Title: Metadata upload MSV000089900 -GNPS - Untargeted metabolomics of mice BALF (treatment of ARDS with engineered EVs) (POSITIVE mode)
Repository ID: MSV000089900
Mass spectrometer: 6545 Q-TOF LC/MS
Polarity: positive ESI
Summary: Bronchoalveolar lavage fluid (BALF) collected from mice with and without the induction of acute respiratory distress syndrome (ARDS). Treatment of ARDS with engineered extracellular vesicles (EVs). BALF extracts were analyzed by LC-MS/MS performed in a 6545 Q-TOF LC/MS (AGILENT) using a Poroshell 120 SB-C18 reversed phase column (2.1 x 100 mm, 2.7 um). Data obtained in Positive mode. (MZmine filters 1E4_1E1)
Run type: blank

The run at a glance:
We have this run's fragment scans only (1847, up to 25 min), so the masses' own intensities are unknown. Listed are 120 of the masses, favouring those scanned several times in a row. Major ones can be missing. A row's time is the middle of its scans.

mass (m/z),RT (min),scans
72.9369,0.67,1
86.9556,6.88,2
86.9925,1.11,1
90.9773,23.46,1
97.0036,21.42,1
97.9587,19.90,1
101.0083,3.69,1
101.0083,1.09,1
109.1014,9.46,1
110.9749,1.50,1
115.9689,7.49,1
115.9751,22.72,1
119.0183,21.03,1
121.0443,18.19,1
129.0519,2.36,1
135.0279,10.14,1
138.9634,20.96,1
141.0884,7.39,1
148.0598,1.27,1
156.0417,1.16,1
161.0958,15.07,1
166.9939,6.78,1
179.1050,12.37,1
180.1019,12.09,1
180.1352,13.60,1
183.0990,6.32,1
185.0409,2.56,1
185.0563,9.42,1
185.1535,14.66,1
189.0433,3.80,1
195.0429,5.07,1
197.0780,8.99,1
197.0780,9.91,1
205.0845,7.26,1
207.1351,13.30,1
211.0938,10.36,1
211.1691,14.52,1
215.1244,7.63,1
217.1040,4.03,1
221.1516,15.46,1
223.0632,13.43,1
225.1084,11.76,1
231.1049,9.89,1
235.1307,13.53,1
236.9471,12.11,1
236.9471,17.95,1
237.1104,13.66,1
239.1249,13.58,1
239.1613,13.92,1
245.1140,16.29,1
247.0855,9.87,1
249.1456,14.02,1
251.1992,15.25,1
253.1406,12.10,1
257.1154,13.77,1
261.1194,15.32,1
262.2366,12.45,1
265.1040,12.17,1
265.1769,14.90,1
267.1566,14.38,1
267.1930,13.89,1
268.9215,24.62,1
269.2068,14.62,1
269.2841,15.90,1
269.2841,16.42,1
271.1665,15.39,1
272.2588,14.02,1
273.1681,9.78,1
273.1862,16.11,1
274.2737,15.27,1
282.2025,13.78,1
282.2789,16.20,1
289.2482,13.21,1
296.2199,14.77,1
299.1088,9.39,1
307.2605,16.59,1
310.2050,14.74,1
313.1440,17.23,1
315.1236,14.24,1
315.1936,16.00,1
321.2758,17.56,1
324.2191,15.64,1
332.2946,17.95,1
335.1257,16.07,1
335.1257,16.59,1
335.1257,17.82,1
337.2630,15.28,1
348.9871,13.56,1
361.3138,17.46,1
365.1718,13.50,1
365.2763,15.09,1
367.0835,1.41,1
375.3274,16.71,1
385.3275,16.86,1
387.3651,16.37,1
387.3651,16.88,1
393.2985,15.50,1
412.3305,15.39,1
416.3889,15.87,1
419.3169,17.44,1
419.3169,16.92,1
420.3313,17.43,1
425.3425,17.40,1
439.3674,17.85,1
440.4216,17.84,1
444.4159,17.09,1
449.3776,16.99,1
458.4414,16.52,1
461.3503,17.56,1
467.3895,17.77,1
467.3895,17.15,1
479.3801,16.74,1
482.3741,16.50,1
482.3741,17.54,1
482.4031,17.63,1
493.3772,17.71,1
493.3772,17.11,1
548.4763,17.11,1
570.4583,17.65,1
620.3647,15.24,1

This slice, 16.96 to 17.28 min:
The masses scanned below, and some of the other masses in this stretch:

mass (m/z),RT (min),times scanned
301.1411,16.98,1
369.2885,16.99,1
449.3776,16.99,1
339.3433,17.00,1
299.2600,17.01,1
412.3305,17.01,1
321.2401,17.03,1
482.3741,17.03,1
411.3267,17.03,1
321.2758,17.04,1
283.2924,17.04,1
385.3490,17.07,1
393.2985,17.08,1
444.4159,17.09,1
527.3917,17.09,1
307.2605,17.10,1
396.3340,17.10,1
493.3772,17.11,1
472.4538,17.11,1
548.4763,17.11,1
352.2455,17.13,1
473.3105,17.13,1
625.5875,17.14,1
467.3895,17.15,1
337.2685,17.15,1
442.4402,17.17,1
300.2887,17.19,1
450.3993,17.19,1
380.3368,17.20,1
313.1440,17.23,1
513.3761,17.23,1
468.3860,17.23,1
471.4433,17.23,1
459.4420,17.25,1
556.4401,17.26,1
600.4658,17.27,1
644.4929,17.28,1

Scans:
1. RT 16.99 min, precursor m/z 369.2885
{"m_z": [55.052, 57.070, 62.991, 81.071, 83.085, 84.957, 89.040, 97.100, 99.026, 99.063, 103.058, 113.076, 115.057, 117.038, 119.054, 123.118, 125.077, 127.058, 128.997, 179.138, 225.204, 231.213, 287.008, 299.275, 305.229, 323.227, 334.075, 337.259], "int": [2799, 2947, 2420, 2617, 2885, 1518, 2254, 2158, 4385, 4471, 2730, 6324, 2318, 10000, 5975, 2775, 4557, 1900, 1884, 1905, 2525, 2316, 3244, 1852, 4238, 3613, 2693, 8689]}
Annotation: Neutral losses: CH4O to 337.259. No formula scored well. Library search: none.

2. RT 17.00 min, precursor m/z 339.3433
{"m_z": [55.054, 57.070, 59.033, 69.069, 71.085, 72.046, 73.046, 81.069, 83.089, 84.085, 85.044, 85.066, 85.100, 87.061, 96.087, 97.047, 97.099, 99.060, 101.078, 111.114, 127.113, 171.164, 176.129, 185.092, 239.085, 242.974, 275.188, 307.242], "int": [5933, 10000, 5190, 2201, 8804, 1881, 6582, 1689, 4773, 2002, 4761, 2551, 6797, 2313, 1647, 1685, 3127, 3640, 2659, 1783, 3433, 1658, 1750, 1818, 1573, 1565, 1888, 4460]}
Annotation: No formula scored well. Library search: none.

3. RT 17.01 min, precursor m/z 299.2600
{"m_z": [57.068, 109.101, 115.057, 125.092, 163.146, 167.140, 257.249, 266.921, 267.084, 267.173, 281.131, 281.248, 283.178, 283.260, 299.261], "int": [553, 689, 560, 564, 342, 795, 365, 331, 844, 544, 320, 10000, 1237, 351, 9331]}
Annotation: Ion C18H35O3+, likely [M+H]+ of C18H34O3; structure open.
Annotated peaks:
- 57.068 C4H9+
- 109.101 C8H13+ loss of C10H22O3
- 281.248 C18H33O2+ loss of H2O
- 299.261 C18H35O3+ (precursor)
Structure candidates for C18H34O3 [M+H]+, most likely first:
- 0.19 10-Oxooctadecanoic acid, CCCCCCCCC(=O)CCCCCCCCC(=O)O
- 0.07 12-Oxooctadecanoic acid, CCCCCCC(=O)CCCCCCCCCCC(=O)O
- 0.06 4-Oxooctadecanoic acid, CCCCCCCCCCCCCCC(=O)CCC(=O)O
- 0.03 8-oxo-octadecanoic acid, CCCCCCCCCCC(=O)CCCCCCC(=O)O
- 0.03 9-Oxooctadecanoic acid, CCCCCCCCCC(=O)CCCCCCCC(=O)O
- 0.62 not listed

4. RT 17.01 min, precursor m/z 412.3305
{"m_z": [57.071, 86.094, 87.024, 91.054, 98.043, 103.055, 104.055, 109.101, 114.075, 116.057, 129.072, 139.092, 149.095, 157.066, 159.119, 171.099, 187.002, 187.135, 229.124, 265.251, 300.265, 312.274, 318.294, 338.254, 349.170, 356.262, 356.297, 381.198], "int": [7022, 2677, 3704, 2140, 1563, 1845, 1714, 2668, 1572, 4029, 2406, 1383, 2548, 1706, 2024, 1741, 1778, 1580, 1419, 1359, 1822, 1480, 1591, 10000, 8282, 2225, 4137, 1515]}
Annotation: No formula scored well. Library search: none.

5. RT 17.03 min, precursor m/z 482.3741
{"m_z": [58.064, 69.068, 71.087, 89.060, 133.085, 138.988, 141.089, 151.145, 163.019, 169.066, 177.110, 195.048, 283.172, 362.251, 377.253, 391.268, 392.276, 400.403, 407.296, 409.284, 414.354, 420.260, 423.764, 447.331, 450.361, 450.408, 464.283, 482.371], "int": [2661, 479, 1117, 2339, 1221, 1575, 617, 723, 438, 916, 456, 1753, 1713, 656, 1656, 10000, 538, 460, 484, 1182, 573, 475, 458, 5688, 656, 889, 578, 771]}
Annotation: No formula scored well. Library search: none.

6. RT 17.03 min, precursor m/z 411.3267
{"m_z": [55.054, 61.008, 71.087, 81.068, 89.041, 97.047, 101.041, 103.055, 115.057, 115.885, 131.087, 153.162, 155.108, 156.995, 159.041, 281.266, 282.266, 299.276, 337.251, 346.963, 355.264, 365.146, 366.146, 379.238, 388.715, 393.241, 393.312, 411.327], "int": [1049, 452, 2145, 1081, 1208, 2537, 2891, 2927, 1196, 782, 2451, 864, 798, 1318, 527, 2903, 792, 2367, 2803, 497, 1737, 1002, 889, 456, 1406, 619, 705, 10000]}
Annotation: Best ion formula, uncertain: C28H43O2+.

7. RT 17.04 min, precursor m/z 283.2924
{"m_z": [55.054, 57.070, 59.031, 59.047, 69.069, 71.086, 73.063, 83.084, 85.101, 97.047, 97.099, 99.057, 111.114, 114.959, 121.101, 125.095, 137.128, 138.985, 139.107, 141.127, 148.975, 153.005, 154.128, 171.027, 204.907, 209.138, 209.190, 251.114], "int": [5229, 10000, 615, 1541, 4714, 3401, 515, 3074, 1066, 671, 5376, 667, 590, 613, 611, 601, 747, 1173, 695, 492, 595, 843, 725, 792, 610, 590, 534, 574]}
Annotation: No formula scored well. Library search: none.

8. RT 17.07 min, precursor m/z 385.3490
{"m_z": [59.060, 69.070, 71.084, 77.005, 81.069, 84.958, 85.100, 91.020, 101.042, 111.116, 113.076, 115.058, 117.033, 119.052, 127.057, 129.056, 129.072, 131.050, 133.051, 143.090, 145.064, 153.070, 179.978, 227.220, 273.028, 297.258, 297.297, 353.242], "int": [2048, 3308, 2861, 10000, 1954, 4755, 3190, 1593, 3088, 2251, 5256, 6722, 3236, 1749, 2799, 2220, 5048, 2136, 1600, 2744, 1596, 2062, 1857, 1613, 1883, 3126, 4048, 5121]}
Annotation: No formula scored well. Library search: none.

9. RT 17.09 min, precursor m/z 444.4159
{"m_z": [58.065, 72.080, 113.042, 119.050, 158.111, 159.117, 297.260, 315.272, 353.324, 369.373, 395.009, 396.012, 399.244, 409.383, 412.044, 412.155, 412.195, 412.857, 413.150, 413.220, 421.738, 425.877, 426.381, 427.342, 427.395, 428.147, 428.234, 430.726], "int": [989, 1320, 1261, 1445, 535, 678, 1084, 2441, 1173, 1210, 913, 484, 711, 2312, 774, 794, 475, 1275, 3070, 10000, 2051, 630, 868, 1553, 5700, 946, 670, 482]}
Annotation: No formula scored well. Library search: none.

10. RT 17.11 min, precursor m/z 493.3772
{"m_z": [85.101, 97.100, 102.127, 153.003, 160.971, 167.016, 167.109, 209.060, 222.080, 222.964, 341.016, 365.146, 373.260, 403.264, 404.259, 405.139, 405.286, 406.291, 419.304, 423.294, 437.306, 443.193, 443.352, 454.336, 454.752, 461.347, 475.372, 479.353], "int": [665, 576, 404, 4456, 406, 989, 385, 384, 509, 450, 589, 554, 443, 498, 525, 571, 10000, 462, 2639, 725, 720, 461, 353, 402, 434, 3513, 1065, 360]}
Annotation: Neutral losses: CH4O to 461.347. No formula scored well. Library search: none.

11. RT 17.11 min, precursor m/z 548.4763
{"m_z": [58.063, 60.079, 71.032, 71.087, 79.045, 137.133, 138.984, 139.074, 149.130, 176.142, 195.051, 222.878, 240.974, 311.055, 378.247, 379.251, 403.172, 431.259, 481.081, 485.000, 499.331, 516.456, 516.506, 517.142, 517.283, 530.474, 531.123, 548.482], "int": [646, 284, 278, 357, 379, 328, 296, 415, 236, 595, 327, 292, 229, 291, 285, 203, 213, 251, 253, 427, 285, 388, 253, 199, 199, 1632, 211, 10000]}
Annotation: No formula scored well. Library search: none.

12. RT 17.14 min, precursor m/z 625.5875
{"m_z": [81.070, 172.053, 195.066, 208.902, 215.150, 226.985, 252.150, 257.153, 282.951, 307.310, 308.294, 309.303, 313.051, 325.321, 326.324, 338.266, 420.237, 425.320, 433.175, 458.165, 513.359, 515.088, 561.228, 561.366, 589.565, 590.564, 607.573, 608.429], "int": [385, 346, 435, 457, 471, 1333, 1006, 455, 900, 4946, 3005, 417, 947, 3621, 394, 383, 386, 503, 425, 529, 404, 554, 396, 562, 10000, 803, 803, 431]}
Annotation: Ion C38H77N2O4+, likely [M+H]+ of C38H76N2O4; structure open.
Annotated peaks:
- 307.310 C20H39N2+
- 308.294 C20H38NO+
- 325.321 C20H41N2O+
- 589.565 C38H73N2O2+ loss of 2 H2O
- 607.573 C38H75N2O3+ loss of H2O
Structure candidates for C38H76N2O4 [M+H]+, most likely first:
- 0.14 CCCCCCC(O)CCCCCCCCCCC(=O)NCCNC(=O)CCCCCCCCCCC(O)CCCCCC
- 0.08 CCCCCCCCCCCCCCCCC(O)C(=O)NCCNC(=O)C(O)CCCCCCCCCCCCCCCC
- 0.04 O=C(CCCCCCCCCCCCCCCCCO)NCCNC(=O)CCCCCCCCCCCCCCCCCO
- 0.74 not listed

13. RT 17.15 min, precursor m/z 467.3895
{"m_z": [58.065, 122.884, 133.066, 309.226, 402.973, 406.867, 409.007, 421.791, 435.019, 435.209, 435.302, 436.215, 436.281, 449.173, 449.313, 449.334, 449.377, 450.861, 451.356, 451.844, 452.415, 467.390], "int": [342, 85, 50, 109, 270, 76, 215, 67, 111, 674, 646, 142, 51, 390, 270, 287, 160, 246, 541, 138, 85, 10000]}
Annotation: Neutral losses: H2O to 449.377. No formula scored well. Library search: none.

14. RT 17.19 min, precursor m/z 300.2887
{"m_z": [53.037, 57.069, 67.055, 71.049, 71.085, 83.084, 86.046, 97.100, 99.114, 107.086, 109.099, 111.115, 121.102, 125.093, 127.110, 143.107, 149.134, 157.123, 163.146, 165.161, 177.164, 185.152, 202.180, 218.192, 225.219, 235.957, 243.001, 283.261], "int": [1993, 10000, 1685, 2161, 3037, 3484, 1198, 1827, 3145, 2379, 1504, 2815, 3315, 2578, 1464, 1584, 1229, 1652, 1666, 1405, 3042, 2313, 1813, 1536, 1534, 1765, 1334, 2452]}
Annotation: Best ion formula, uncertain: C18H38NO2+.
Annotated peaks:
- 53.037 C4H5+
- 57.069 C4H9+
- 67.055 C5H7+
- 71.049 C4H7O+
- 71.085 C5H11+
- 97.100 C7H13+
- 107.086 C8H11+
- 111.115 C8H15+ loss of C10H23NO2
- 121.102 C9H13+
- 143.107 C8H15O2+ loss of C10H23N
- 149.134 C11H17+
- 157.123 C9H17O2+ loss of C9H21N
- 185.152 C11H21O2+ loss of C7H17N
- 202.180 C11H24NO2+ loss of C7H14
- 225.219 C15H29O+ loss of C3H9NO
- 283.261 C18H35O2+ loss of NH3

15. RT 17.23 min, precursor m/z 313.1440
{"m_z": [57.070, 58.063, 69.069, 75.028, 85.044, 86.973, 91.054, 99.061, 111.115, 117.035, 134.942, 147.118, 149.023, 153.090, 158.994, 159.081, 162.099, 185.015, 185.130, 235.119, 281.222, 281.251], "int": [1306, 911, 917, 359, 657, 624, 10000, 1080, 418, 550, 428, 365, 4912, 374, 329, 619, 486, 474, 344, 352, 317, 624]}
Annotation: Tentatively Benzyl butyl phthalate, CCCCOC(=O)c1ccccc1C(=O)OCc1ccccc1 or a related isomer (C19H20O4, [M+H]+).
Annotated peaks:
- 57.070 C4H9+
- 69.069 C5H9+
- 91.054 C7H7+
- 111.115 C8H15+
- 117.035 C8H5O+ loss of C11H16O3
- 149.023 C8H5O3+ loss of C11H16O
- 159.081 C11H11O+ loss of C8H10O3

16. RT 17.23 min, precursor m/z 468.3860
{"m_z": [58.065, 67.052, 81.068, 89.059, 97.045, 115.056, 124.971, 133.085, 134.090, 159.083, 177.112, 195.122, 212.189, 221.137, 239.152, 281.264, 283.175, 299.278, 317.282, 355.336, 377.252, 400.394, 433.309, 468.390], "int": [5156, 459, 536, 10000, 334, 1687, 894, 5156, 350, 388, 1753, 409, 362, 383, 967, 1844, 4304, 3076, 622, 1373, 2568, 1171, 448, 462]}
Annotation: Composition C24H54NO7+; not identified further.
Annotated peaks:
- 195.122 C8H19O5+
- 283.175 C12H27O7+ loss of C12H27N
- 468.390 C24H54NO7+ (precursor)

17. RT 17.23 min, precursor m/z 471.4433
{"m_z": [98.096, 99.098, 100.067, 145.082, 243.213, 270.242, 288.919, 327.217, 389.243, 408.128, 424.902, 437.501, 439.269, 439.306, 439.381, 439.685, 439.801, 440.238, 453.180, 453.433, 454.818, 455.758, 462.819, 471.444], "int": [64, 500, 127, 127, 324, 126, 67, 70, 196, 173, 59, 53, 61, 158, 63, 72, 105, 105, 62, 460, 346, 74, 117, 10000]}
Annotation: Neutral losses: H2O to 453.433. No formula scored well. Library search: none.

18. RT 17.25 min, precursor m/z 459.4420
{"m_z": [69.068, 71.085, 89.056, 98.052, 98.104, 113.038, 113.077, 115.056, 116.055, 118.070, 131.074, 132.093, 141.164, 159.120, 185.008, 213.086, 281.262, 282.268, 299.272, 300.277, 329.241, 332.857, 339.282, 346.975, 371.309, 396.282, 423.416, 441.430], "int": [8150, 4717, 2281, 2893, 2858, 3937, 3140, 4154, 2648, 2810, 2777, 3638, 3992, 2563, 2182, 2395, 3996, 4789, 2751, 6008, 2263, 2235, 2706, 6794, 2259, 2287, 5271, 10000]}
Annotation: Neutral losses: H2O to 441.430. No formula scored well. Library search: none.

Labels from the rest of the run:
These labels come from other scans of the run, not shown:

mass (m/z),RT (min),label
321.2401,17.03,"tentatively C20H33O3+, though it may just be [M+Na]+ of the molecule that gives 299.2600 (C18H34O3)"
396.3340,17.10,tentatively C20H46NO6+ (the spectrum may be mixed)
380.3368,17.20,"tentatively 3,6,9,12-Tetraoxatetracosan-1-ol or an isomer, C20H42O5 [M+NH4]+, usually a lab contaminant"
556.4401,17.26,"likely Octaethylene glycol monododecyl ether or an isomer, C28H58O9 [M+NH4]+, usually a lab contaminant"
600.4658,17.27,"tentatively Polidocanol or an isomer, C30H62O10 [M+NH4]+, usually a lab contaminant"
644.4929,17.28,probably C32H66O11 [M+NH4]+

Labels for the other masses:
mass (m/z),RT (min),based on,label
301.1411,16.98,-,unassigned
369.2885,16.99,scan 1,unassigned
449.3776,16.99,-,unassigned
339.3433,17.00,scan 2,unassigned
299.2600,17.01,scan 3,probably C18H34O3 [M+H]+
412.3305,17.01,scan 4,unassigned
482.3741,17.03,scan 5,unassigned
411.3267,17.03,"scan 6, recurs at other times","tentatively C28H43O2+ (perhaps background, or a peak's tail)"
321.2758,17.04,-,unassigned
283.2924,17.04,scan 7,unassigned
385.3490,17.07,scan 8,unassigned
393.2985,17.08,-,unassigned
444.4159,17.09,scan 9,unassigned
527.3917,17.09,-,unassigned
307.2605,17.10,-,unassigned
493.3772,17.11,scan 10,unassigned
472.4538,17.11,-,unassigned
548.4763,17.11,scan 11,unassigned
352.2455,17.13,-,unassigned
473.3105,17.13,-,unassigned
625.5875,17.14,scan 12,probably C38H76N2O4 [M+H]+
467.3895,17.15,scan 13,unassigned
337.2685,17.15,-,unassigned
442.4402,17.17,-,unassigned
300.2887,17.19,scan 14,tentatively C18H38NO2+
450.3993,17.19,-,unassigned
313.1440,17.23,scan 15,"tentatively Benzyl butyl phthalate or an isomer, C19H20O4 [M+H]+, usually a lab contaminant"
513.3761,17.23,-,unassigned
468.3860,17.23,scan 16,C24H54NO7+
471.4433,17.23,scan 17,unassigned
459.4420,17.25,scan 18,unassigned